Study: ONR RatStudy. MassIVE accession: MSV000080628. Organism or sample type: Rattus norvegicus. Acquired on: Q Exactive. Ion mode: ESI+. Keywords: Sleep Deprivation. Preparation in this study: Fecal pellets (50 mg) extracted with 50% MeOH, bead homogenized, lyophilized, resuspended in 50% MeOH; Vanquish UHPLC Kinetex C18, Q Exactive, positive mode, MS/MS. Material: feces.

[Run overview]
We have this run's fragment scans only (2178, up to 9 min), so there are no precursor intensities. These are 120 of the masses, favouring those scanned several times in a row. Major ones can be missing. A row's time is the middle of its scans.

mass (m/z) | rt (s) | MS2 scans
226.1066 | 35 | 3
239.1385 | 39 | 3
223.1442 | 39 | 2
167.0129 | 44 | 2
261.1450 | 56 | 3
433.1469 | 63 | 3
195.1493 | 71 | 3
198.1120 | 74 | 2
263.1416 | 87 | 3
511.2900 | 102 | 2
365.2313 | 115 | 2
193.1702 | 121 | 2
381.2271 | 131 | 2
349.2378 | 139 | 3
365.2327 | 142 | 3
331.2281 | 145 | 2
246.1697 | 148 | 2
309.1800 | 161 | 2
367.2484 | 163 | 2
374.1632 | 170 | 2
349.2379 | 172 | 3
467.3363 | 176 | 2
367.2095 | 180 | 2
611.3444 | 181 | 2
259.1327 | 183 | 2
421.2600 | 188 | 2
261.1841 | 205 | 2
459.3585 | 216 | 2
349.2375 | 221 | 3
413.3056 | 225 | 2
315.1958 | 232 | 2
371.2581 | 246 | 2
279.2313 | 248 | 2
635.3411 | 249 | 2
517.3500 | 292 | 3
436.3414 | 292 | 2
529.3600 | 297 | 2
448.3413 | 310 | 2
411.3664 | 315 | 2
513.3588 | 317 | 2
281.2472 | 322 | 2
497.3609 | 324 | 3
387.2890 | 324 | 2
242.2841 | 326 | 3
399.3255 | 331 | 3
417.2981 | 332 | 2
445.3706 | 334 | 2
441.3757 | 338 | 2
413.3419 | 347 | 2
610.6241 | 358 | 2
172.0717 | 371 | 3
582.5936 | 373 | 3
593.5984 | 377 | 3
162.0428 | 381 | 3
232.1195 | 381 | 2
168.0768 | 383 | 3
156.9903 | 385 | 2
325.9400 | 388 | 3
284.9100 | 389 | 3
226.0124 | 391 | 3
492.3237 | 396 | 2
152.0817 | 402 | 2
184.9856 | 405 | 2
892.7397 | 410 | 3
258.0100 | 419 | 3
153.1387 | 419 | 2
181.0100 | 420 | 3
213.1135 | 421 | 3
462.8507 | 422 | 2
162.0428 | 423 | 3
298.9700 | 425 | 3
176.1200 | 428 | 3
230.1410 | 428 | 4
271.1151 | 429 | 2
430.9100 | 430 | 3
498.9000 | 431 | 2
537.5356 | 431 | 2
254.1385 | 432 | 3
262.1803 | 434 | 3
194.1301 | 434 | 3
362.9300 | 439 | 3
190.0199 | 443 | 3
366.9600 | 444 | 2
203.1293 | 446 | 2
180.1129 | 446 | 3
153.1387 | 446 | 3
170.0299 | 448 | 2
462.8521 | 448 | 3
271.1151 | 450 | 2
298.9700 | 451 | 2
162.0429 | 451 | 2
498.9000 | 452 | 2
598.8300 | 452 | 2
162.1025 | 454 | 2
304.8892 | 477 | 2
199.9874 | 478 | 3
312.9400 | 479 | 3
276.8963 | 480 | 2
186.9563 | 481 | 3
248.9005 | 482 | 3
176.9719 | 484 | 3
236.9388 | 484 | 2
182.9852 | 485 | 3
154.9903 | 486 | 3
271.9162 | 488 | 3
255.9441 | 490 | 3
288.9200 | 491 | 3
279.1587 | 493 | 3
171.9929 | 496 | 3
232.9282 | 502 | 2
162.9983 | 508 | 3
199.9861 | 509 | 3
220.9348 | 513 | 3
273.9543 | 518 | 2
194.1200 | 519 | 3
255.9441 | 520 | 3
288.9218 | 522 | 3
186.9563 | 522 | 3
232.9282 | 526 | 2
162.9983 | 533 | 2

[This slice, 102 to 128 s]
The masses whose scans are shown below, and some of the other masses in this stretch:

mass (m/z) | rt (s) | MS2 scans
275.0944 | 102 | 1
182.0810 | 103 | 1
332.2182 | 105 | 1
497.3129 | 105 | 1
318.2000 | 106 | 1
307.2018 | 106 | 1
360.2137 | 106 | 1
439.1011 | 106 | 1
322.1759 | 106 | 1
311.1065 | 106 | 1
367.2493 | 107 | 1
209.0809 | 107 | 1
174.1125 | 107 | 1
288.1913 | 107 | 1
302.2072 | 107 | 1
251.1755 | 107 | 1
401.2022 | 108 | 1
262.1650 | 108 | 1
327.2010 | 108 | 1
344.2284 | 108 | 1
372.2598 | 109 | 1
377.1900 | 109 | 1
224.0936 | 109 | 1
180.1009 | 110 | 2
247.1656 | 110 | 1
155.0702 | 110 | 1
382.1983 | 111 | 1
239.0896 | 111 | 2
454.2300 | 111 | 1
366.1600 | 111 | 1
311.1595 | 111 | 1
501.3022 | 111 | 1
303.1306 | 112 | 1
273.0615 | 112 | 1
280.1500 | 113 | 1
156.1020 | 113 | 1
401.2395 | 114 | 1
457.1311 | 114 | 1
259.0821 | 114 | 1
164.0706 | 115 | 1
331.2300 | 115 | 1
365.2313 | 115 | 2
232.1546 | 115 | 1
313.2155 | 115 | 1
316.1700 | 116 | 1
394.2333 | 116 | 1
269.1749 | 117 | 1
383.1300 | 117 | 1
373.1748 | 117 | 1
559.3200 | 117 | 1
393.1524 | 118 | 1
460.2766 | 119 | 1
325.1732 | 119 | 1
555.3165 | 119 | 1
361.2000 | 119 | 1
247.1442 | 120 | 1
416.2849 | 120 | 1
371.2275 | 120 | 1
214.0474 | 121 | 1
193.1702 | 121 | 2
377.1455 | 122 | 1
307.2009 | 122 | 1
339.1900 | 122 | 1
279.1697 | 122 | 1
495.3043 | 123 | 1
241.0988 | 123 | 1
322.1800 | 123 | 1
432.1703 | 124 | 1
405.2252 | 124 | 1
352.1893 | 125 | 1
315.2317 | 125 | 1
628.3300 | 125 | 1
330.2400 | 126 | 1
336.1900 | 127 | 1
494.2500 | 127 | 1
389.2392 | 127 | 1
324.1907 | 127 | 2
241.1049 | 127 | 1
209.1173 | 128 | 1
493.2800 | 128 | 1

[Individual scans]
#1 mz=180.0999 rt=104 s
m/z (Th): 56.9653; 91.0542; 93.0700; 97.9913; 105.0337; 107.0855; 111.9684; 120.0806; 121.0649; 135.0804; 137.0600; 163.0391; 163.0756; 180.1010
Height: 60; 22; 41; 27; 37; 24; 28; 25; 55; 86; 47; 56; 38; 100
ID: Small ions: 120.0806 C8H10N+.

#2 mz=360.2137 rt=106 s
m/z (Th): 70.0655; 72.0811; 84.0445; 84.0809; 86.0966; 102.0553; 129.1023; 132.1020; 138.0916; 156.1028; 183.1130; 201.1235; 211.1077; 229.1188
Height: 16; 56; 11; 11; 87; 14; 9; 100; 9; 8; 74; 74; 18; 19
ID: Tentatively Glu-Val-Leu, CC(C)CC(NC(=O)C(NC(=O)C(N)CCC(=O)O)C(C)C)C(=O)O or a related isomer (C16H29N3O6, [M+H]+).
Peak formulas, by exact mass:
70.0655: C4H8N+
72.0811: C4H10N+
84.0445: C4H6NO+
84.0809: C5H10N+
86.0966: C5H12N+
102.0553: C4H8NO2+
129.1023: C6H13N2O+
132.1020: C6H14NO2+
138.0916: C8H12NO+
156.1028: C8H14NO2+
183.1130: C9H15N2O2+
201.1235: C9H17N2O3+
211.1077: C10H15N2O3+
229.1188: C10H17N2O4+
Possible structures for C16H29N3O6 [M+H]+ (probability):
0.36 Glu-Val-Leu, CC(C)CC(NC(=O)C(NC(=O)C(N)CCC(=O)O)C(C)C)C(=O)O
0.05 Glu-Val-Ile, CCC(C)C(NC(=O)C(NC(=O)C(N)CCC(=O)O)C(C)C)C(=O)O
0.59 not listed

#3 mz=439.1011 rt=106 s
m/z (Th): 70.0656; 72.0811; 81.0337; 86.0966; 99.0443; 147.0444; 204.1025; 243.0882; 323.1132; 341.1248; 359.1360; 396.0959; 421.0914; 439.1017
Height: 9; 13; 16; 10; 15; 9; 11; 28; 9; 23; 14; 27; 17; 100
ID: Ion C17H20N4O8P+, likely [M+H]+ of C17H19N4O8P; structure open.
Peak formulas, by exact mass:
70.0656: C4H8N+
72.0811: C4H10N+
81.0337: C5H5O+
86.0966: C5H12N+
99.0443: C5H7O2+
147.0444: C9H7O2+
204.1025: C12H14NO2+
341.1248: C17H17N4O4+ (H3PO4 lost)
359.1360: C17H19N4O5+ (HPO3 lost)
396.0959: C16H19N3O7P+ (HNCO lost)
421.0914: C17H18N4O7P+ (H2O lost)
439.1017: precursor
Possible structures (probability):
0.17 Cc1cc2nc3c(O)nc(=O)nc-3n(CC(O)C(O)C3COP(=O)(O)O3)c2cc1C as [M+H]+
0.04 flavin mononucleotide, Cc1cc2nc3c(O)nc(=O)nc-3n(CC(O)C(O)C(O)COP(=O)(O)O)c2cc1C as [M+H-H2O]+
0.79 not listed

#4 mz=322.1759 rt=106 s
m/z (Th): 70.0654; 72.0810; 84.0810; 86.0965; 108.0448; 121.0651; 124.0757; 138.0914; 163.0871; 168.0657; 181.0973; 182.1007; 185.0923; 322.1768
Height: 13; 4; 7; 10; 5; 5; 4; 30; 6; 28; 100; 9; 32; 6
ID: Ion C16H24N3O4+, likely [M+H]+ of C16H23N3O4; structure open. A better scan would help confirm this.
Peak formulas, by exact mass:
70.0654: C4H8N+
72.0810: C4H10N+
84.0810: C5H10N+
86.0965: C5H12N+
108.0448: C6H6NO+
121.0651: C8H9O+
138.0914: C8H12NO+
163.0871: C9H11N2O+
168.0657: C8H10NO3+
181.0973: C9H13N2O2+
185.0923: C8H13N2O3+
322.1768: precursor
Possible structures for C16H23N3O4 [M+H]+ (probability):
0.13 CC(=O)NC(Cc1ccccc1)C(=O)NC(CCCN)C(=O)O (in silico)
0.87 not listed

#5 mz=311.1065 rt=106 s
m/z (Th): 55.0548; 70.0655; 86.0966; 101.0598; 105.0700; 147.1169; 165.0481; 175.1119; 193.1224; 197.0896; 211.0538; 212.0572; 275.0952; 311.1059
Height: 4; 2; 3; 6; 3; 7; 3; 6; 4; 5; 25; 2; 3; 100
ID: Precursor loses C6H10O4 to 165.0481. Small ions: 147.1169 C11H15+, 105.0700 C8H9+, 86.0966 C5H12N+, 70.0655 C4H8N+, 55.0548 C4H7+. Ranked ion formulas (unconfirmed): C14H19N2O4S+ 0.22.

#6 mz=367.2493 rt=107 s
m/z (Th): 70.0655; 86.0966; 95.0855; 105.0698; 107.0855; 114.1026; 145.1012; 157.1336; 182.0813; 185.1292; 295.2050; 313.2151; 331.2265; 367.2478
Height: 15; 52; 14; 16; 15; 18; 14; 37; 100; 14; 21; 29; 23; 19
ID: Precursor loses 2 H2O to 331.2265. Small ions: 145.1012 C11H13+, 107.0855 C8H11+, 105.0698 C8H9+, 95.0855 C7H11+, 86.0966 C5H12N+, 70.0655 C4H8N+.

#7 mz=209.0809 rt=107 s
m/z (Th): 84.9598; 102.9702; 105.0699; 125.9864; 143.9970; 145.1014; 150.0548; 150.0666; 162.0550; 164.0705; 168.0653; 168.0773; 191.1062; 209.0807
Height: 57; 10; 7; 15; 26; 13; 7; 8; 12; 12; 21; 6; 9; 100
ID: Best ion formula, uncertain: C11H13O4+. Some main peaks are unassigned, so the spectrum may be mixed.

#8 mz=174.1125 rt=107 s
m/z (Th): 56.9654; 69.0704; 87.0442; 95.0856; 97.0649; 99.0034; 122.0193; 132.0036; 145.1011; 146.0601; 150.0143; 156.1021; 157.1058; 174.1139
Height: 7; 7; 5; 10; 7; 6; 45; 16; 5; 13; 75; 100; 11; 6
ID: Composition C8H16NO3+; not identified further. Some main peaks are unassigned, so the spectrum may be mixed.

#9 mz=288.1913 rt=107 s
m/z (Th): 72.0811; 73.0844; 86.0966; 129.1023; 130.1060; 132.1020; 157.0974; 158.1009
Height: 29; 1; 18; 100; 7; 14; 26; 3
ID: Ion C13H26N3O4+, likely [M+H]+ of C13H25N3O4; structure open. Likely class: Carboxylic acids and derivatives.
Peak formulas, by exact mass:
72.0811: C4H10N+
86.0966: C5H12N+
129.1023: C6H13N2O+
132.1020: C6H14NO2+
157.0974: C7H13N2O2+
Possible structures for C13H25N3O4 [M+H]+ (probability):
0.32 Gly-Val-Leu, CC(C)CC(NC(=O)C(NC(=O)CN)C(C)C)C(=O)O
0.07 Gly-Val-Ile, CCC(C)C(NC(=O)C(NC(=O)CN)C(C)C)C(=O)O
0.61 not listed

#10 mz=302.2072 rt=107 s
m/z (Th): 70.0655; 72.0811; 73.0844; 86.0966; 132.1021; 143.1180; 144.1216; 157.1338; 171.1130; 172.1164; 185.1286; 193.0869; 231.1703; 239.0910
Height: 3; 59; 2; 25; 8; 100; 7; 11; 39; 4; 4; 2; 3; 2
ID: Ion C14H28N3O4+, likely [M+H]+ of C14H27N3O4; structure open.
Peak formulas, by exact mass:
72.0811: C4H10N+
86.0966: C5H12N+
132.1021: C6H14NO2+
143.1180: C7H15N2O+
157.1338: C8H17N2O+
171.1130: C8H15N2O2+
Possible structures for C14H27N3O4 [M+H]+ (probability):
0.18 Ala-Val-Ile, CCC(C)C(NC(=O)C(NC(=O)C(C)N)C(C)C)C(=O)O
0.12 Ala-Val-Leu, CC(C)CC(NC(=O)C(NC(=O)C(C)N)C(C)C)C(=O)O
0.70 not listed

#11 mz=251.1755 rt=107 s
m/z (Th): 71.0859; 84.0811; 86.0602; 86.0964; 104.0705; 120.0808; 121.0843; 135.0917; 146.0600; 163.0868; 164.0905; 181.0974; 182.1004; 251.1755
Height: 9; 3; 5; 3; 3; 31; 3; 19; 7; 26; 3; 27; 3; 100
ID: Ion C14H23N2O2+, likely [M+H]+ of C14H22N2O2; structure open.
Peak formulas, by exact mass:
71.0859: C5H11+
84.0811: C5H10N+
86.0602: C4H8NO+
86.0964: C5H12N+
104.0705: C4H10NO2+
120.0808: C8H10N+
135.0917: C8H11N2+
163.0868: C9H11N2O+ (C5H12O lost)
181.0974: C9H13N2O2+ (C5H10 lost)
251.1755: precursor

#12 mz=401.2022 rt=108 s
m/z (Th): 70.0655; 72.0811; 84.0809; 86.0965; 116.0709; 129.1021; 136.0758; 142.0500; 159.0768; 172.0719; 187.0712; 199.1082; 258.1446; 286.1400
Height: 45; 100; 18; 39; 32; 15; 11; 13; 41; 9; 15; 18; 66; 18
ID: Best ion formula, uncertain: C17H29N4O7+. This spectrum alone may not be enough to confirm it.
Peak formulas, by exact mass:
70.0655: C4H8N+
72.0811: C4H10N+
84.0809: C5H10N+
86.0965: C5H12N+
116.0709: C5H10NO2+
129.1021: C6H13N2O+
136.0758: C8H10NO+
142.0500: C6H8NO3+
159.0768: C6H11N2O3+
172.0719: C6H10N3O3+
187.0712: C7H11N2O4+
199.1082: C9H15N2O3+
258.1446: C11H20N3O4+
286.1400: C12H20N3O5+

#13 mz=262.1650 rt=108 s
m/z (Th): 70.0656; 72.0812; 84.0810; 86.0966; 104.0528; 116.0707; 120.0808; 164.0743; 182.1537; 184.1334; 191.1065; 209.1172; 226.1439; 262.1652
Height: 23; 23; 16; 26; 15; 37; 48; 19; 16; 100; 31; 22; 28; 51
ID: Ion C12H24NO5+, likely [M+H]+ of C12H23NO5; structure open.
Peak formulas, by exact mass:
70.0656: C4H8N+
72.0812: C4H10N+
84.0810: C5H10N+
86.0966: C5H12N+
116.0707: C5H10NO2+
120.0808: C8H10N+
182.1537: C11H20NO+ (CH4O4 lost)
184.1334: C10H18NO2+ (C2H6O3 lost)
191.1065: C12H15O2+
209.1172: C12H17O3+ (2 H2O + NH3 lost)
226.1439: C12H20NO3+ (2 H2O lost)
262.1652: precursor

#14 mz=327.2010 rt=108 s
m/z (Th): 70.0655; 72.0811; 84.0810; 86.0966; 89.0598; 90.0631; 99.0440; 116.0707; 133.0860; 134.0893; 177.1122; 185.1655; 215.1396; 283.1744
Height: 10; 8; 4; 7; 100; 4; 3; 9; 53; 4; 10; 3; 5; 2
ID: Best structure, with high confidence: heptaethylene glycol, OCCOCCOCCOCCOCCOCCOCCO (C14H30O8, [M+H]+). Likely class: Organooxygen compounds.
Peak formulas, by exact mass:
89.0598: C4H9O2+ (piece *CCOCCO)
133.0860: C6H13O3+ (piece *CCOCCOCCO)
177.1122: C8H17O4+ (piece *CCOCCOCCOCCO)
Possible structures for C14H30O8 [M+H]+ (probability):
0.96 heptaethylene glycol, OCCOCCOCCOCCOCCOCCOCCO
0.04 not listed

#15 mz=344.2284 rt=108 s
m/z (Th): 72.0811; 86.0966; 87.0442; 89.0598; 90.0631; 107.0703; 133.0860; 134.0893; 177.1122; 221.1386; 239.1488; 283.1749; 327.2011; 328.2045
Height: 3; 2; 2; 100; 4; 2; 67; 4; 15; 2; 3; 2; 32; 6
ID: Appears at about the same time as scan 14, and the two masses fit one molecule, C14H30O8, as [M+H]+ there and [M+NH4]+ here. Tentatively heptaethylene glycol, OCCOCCOCCOCCOCCOCCOCCO (C14H30O8, [M+NH4]+). Likely class: Organooxygen compounds.
Peak formulas, by exact mass:
89.0598: C4H9O2+
133.0860: C6H13O3+
177.1122: C8H17O4+
327.2011: C14H31O8+ (NH3 lost)
Possible structures for C14H30O8 [M+NH4]+ (probability):
0.70 heptaethylene glycol, OCCOCCOCCOCCOCCOCCOCCO
0.30 not listed

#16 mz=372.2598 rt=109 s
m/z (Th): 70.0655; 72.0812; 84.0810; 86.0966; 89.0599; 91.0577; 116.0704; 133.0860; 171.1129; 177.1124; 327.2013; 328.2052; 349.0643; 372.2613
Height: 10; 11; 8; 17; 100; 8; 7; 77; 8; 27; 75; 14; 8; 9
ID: Ion C16H38NO8+, likely [M+NH4]+ of C16H34O8; structure open. Likely class: Organooxygen compounds.
Peak formulas, by exact mass:
89.0599: C4H9O2+
133.0860: C6H13O3+
177.1124: C8H17O4+
327.2013: C14H31O8+ (C2H7N lost)
372.2613: precursor

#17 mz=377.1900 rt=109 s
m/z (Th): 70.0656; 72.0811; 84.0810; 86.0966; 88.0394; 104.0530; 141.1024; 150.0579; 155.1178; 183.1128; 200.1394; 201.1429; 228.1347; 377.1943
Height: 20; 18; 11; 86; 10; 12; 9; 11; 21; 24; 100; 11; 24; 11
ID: Small ions: 88.0394 C3H6NO2+, 86.0966 C5H12N+, 84.0810 C5H10N+, 72.0811 C4H10N+, 70.0656 C4H8N+. Ranked ion formulas (unconfirmed): C20H29N2O3S+ 0.09.

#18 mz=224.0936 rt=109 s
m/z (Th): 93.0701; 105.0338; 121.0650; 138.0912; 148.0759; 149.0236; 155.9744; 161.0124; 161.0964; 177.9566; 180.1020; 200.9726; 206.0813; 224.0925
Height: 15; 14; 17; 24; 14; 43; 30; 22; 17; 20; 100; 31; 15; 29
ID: Best ion formula, uncertain: C8H18NO4S+. A better scan would help confirm this.

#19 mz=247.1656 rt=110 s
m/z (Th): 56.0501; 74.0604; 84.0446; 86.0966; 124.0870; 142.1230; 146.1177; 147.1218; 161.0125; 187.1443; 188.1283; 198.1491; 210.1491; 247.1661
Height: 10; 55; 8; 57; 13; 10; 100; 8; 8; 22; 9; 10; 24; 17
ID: Ion C11H23N2O4+, likely [M+H]+ of C11H22N2O4; structure open.
Peak formulas, by exact mass:
56.0501: C3H6N+
74.0604: C3H8NO+
84.0446: C4H6NO+
86.0966: C5H12N+
142.1230: C8H16NO+
146.1177: C7H16NO2+
187.1443: C9H19N2O2+ (C2H4O2 lost)
188.1283: C9H18NO3+ (C2H5NO lost)
247.1661: precursor
Possible structures for C11H22N2O4 [M+H]+ (probability):
0.10 COC(=O)C(CC(C)C)NC(=O)C(N)C(C)O (in silico)
0.03 CCC(C)C(NC(=O)C(N)C(C)O)C(=O)OC (in silico)
0.87 not listed

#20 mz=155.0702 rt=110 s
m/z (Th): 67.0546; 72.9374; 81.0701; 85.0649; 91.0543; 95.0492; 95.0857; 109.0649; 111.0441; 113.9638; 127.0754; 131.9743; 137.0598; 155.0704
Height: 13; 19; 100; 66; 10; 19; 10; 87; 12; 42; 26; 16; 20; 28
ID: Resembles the [M+H]+ spectrum of 2-(hydroxymethyl)benzoic acid (O=C(O)c1ccccc1CO, m/z 153.0546); the precursor differs by +H2. Likely C8H10O3, observed as [M+H]+. Treat the relationship as a lead only.
Peak formulas, by exact mass:
67.0546: C5H7+ (C3H4O3 lost)
81.0701: C6H9+ (C2H2O3 lost)
85.0649: C5H9O+ (C3H2O2 lost)
91.0543: C7H7+ (CH2O2 + H2O lost)
95.0492: C6H7O+ (C2H4O2 lost)
109.0649: C7H9O+ (CH2O2 lost)
111.0441: C6H7O2+ (C2H4O lost)
127.0754: C7H11O2+ (CO lost)
137.0598: C8H9O2+ (H2O lost)
155.0704: precursor

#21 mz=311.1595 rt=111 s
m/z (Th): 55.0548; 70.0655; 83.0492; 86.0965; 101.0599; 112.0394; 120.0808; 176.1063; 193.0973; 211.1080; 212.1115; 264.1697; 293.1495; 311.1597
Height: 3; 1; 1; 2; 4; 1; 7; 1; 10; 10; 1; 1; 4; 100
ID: Best ion formula, uncertain: C15H23N2O5+.
Peak formulas, by exact mass:
55.0548: C4H7+
70.0655: C4H8N+
83.0492: C5H7O+
86.0965: C5H12N+
101.0599: C5H9O2+
112.0394: C5H6NO2+
120.0808: C8H10N+
176.1063: C11H14NO+
193.0973: C10H13N2O2+
211.1080: C10H15N2O3+
293.1495: C15H21N2O4+ (H2O lost)
311.1597: precursor
Possible structures for C15H22N2O5 [M+H]+ (probability):
0.31 5-[[3-(4-carboxybutoxy)-2-pyridinyl]amino]pentanoic acid, O=C(O)CCCCNc1ncccc1OCCCCC(=O)O
0.03 O=C(O)CCCCN(CCCCC(=O)O)c1ncccc1O (in silico)
0.66 not listed

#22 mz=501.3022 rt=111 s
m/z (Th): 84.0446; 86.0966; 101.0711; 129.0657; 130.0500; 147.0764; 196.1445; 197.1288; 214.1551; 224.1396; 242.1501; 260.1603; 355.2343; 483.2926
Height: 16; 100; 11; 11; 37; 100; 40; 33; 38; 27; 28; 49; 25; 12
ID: Ion C22H41N6O7+, likely [M+H]+ of C22H40N6O7; structure open. Likely class: Polypeptides.
Peak formulas, by exact mass:
84.0446: C4H6NO+
86.0966: C5H12N+
101.0711: C4H9N2O+
129.0657: C5H9N2O2+
130.0500: C5H8NO3+
147.0764: C5H11N2O3+
196.1445: C10H18N3O+
197.1288: C10H17N2O2+
214.1551: C10H20N3O2+
224.1396: C11H18N3O2+
242.1501: C11H20N3O3+
260.1603: C11H22N3O4+
355.2343: C17H31N4O4+
483.2926: C22H39N6O6+ (H2O lost)
Possible structures for C22H40N6O7 [M+H]+ (probability):
0.11 CC(C)CC(NC(=O)C(N)CCC(N)=O)C(=O)NC(CC(C)C)C(=O)NC(CCC(N)=O)C(=O)O (in silico)
0.04 CCC(C)C(NC(=O)C(N)CCC(N)=O)C(=O)NC(CC(C)C)C(=O)NC(CCC(N)=O)C(=O)O (in silico)
0.85 not listed

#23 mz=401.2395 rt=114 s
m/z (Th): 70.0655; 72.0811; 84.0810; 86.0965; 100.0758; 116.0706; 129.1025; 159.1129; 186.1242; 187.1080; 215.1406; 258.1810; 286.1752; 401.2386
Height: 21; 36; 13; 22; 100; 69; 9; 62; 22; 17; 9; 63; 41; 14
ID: Ion C18H33N4O6+, likely [M+H]+ of C18H32N4O6; structure open. Likely class: Carboxylic acids and derivatives.
Peak formulas, by exact mass:
70.0655: C4H8N+
72.0811: C4H10N+
84.0810: C5H10N+
86.0965: C5H12N+
100.0758: C5H10NO+
116.0706: C5H10NO2+
129.1025: C6H13N2O+
159.1129: C7H15N2O2+
186.1242: C8H16N3O2+
187.1080: C8H15N2O3+
215.1406: C10H19N2O3+
258.1810: C12H24N3O3+
286.1752: C13H24N3O4+
401.2386: precursor

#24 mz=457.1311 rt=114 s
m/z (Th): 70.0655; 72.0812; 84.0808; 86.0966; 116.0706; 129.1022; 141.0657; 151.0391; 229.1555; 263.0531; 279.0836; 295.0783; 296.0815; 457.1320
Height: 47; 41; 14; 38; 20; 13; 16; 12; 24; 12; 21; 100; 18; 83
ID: Precursor loses C6H10O5 to 295.0783. Small ions: 141.0657 C6H9N2O2+, 116.0706 C5H10NO2+, 86.0966 C5H12N+, 84.0808 C5H10N+, 72.0812 C4H10N+, 70.0655 C4H8N+. Ranked ion formulas (unconfirmed): C16H21N6O10+ 0.12.

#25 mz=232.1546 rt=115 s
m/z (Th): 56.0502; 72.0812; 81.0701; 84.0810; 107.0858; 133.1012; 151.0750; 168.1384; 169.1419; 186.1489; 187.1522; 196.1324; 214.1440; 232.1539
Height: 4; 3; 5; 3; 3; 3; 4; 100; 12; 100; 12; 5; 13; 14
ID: Composition C11H22NO4+; not identified further. Likely class: Carboxylic acids and derivatives.
Peak formulas, by exact mass:
81.0701: C6H9+
168.1384: C10H18NO+ (CH2O2 + H2O lost)
186.1489: C10H20NO2+ (CH2O2 lost)
196.1324: C11H18NO2+ (2 H2O lost)
214.1440: C11H20NO3+ (H2O lost)
232.1539: precursor

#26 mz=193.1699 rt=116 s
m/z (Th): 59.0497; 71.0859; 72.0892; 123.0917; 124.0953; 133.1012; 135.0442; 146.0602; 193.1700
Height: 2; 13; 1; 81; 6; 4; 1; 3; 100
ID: Composition C12H21N2+; not identified further.
Peak formulas, by exact mass:
71.0859: C5H11+
123.0917: C7H11N2+ (C5H10 lost)
133.1012: C10H13+ (C2H8N2 lost)
193.1700: precursor

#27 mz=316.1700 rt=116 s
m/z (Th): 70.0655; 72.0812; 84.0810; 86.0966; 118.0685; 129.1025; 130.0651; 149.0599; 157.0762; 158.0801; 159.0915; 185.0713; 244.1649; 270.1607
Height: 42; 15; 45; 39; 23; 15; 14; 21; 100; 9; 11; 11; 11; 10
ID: Small ions: 130.0651 C9H8N+, 86.0966 C5H12N+, 84.0810 C5H10N+, 72.0812 C4H10N+, 70.0655 C4H8N+. Ranked ion formulas (unconfirmed): C14H26N3O3S+ 0.45.

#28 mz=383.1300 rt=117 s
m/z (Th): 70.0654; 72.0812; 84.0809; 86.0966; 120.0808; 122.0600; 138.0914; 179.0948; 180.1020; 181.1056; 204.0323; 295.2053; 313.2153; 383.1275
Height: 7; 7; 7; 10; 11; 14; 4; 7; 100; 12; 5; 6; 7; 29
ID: Small ions: 120.0808 C8H10N+, 86.0966 C5H12N+, 84.0809 C5H10N+, 72.0812 C4H10N+, 70.0654 C4H8N+. Ranked ion formulas (unconfirmed): C13H23N2O11+ 0.25.

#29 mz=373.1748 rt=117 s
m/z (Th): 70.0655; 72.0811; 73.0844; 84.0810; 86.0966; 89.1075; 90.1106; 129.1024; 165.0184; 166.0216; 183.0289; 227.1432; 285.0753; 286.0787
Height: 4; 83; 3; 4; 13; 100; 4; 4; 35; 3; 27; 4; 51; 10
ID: Ion C20H25N2O5+, likely [M+H]+ of C20H24N2O5; structure open. Likely class: Flavonoids.
Peak formulas, by exact mass:
70.0655: C4H8N+
72.0811: C4H10N+
84.0810: C5H10N+
86.0966: C5H12N+
89.1075: C4H13N2+
165.0184: C8H5O4+
183.0289: C8H7O5+
285.0753: C16H13O5+ (C4H12N2 lost)
Possible structures for C20H24N2O5 [M+H]+ (probability):
0.12 NCCCCNCc1c(O)cc2c(c1O)C(=O)CC(c1ccc(O)cc1)O2 (in silico)
0.88 not listed

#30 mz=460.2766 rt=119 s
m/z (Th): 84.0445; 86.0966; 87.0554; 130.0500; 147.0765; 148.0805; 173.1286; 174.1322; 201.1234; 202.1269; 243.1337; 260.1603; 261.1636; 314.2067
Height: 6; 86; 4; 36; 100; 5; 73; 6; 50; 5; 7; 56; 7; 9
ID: Ion C20H38N5O7+, likely [M+H]+ of C20H37N5O7; structure open.
Peak formulas, by exact mass:
84.0445: C4H6NO+
86.0966: C5H12N+
87.0554: C3H7N2O+
130.0500: C5H8NO3+
147.0765: C5H11N2O3+
173.1286: C8H17N2O2+
201.1234: C9H17N2O3+
243.1337: C11H19N2O4+
260.1603: C11H22N3O4+
314.2067: C15H28N3O4+

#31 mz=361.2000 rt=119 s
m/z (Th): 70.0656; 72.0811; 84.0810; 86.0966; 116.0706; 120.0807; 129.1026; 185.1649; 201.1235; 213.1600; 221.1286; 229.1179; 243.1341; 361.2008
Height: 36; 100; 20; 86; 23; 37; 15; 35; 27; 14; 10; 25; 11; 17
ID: Small ions: 120.0807 C8H10N+, 116.0706 C5H10NO2+, 86.0966 C5H12N+, 84.0810 C5H10N+, 72.0811 C4H10N+, 70.0656 C4H8N+.

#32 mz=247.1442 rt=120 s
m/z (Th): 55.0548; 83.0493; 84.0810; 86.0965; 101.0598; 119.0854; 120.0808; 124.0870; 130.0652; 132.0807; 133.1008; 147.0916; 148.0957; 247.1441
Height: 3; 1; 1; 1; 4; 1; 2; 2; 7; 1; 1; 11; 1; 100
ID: Composition C14H19N2O2+; not identified further.
Peak formulas, by exact mass:
55.0548: C4H7+
83.0493: C5H7O+
84.0810: C5H10N+
86.0965: C5H12N+
101.0598: C5H9O2+
119.0854: C9H11+
120.0808: C8H10N+
130.0652: C9H8N+
132.0807: C9H10N+
133.1008: C10H13+
147.0916: C9H11N2+
247.1441: precursor

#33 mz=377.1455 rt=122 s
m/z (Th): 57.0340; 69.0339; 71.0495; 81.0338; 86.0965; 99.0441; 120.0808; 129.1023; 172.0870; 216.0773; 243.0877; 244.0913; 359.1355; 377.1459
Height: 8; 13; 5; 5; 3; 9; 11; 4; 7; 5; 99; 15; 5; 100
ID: C17H20N4O6, seen as [M+H]+. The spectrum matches Riboflavin, Cc1cc2nc3c(=O)[nH]c(=O)nc-3n(CC(O)C(O)C(O)CO)c2cc1C (MSI level 2). Regioisomers cannot be ruled out by MS2. Compound class: Organoheterocyclic compounds > Pteridines and derivatives.
Peak formulas, by exact mass:
57.0340: C3H5O+
69.0339: C4H5O+
71.0495: C4H7O+
81.0338: C5H5O+
99.0441: C5H7O2+
172.0870: C10H10N3+
216.0773: C11H10N3O2+
359.1355: C17H19N4O5+ (H2O lost)
377.1459: precursor

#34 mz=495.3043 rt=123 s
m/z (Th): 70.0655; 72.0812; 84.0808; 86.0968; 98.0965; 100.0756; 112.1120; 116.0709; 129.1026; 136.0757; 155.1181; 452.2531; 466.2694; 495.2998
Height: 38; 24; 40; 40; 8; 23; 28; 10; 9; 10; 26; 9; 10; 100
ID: Small ions: 116.0709 C5H10NO2+, 112.1120 C7H14N+, 98.0965 C6H12N+, 86.0968 C5H12N+, 84.0808 C5H10N+, 72.0812 C4H10N+, 70.0655 C4H8N+.

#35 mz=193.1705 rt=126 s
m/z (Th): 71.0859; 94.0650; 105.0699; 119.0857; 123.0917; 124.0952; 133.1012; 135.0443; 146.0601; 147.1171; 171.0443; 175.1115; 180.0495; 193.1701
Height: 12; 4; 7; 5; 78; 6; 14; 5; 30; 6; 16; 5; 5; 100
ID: Composition C12H21N2+; not identified further.
Peak formulas, by exact mass:
71.0859: C5H11+
94.0650: C6H8N+ (C6H13N lost)
105.0699: C8H9+ (C4H12N2 lost)
119.0857: C9H11+ (C3H10N2 lost)
123.0917: C7H11N2+ (C5H10 lost)
133.1012: C10H13+ (C2H8N2 lost)
147.1171: C11H15+ (CH6N2 lost)
193.1701: precursor

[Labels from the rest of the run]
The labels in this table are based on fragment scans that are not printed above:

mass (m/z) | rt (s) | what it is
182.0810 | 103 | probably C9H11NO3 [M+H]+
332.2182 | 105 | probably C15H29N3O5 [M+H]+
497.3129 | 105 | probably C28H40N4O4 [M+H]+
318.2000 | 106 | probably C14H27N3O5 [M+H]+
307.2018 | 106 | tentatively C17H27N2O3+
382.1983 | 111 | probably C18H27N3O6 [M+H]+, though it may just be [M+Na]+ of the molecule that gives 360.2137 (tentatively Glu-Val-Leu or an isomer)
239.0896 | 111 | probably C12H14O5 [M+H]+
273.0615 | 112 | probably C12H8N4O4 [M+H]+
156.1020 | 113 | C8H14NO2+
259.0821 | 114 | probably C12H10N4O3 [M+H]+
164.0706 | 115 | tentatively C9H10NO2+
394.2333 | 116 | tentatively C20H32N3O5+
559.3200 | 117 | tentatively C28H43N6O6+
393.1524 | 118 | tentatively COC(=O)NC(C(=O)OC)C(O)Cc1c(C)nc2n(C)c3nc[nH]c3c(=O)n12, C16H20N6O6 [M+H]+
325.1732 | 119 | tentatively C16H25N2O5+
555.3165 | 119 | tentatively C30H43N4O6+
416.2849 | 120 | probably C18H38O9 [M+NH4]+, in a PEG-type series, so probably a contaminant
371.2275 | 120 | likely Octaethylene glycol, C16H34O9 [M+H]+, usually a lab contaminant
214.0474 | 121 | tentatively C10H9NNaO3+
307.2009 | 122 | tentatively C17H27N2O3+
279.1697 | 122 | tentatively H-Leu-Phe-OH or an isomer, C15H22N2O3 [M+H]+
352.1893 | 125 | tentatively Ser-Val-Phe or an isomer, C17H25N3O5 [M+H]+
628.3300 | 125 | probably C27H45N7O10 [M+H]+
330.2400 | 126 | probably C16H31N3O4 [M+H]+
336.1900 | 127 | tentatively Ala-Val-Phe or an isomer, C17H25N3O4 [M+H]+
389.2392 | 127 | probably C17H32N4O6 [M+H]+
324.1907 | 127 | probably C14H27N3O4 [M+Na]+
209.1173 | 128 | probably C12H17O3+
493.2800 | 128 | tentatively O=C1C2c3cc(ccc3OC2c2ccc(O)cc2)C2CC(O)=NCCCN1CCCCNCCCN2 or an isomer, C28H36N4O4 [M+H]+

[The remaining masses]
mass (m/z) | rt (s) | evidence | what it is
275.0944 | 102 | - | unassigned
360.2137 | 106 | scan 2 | tentatively Glu-Val-Leu or an isomer, C16H29N3O6 [M+H]+
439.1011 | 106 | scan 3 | probably C17H19N4O8P [M+H]+
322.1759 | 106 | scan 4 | probably C16H23N3O4 [M+H]+
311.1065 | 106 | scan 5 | unassigned
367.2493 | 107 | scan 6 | unassigned
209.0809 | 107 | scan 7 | tentatively C11H13O4+ (the spectrum may be mixed)
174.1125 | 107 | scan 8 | probably C8H16NO3+ (the spectrum may be mixed)
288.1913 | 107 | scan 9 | probably C13H25N3O4 [M+H]+
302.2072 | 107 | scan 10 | probably C14H27N3O4 [M+H]+
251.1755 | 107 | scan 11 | probably C14H22N2O2 [M+H]+
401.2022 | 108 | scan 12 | tentatively C17H29N4O7+
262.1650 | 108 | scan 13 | probably C12H23NO5 [M+H]+
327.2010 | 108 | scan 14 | heptaethylene glycol, C14H30O8 [M+H]+, usually a lab contaminant
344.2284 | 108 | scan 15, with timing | probably [M+NH4]+ of the molecule that gives 327.2010 (heptaethylene glycol), usually a lab contaminant
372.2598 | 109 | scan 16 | probably C16H34O8 [M+NH4]+, in a PEG-type series, so probably a contaminant
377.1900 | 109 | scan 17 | unassigned
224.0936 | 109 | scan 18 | tentatively C8H18NO4S+
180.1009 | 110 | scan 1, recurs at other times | unassigned (perhaps background, or a peak's tail)
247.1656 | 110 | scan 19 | probably C11H22N2O4 [M+H]+
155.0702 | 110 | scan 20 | probably C8H10O3 [M+H]+
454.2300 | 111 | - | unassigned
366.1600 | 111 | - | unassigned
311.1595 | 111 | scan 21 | tentatively C15H23N2O5+
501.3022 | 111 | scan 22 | probably C22H40N6O7 [M+H]+
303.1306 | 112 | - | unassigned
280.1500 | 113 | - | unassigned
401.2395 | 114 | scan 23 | probably C18H32N4O6 [M+H]+
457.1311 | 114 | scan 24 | unassigned
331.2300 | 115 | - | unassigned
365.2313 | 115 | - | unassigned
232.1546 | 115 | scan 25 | C11H22NO4+
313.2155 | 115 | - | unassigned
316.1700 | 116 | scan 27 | unassigned
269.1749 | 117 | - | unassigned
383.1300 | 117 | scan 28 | unassigned
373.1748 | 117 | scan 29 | probably C20H24N2O5 [M+H]+
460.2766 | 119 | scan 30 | probably C20H37N5O7 [M+H]+
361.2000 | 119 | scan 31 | unassigned
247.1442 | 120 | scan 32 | C14H19N2O2+
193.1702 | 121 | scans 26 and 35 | C12H21N2+
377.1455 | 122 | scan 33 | putatively Riboflavin, C17H20N4O6 [M+H]+
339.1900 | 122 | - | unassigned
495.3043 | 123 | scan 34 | unassigned
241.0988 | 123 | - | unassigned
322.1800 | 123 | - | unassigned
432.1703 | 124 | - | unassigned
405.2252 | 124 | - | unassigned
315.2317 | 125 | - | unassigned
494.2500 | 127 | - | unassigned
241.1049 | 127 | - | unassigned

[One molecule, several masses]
- At 108 s, 2 masses probably come from one molecule, heptaethylene glycol (C14H30O8), usually a lab contaminant: 327.2010 [M+H]+ and 344.2284 [M+NH4]+.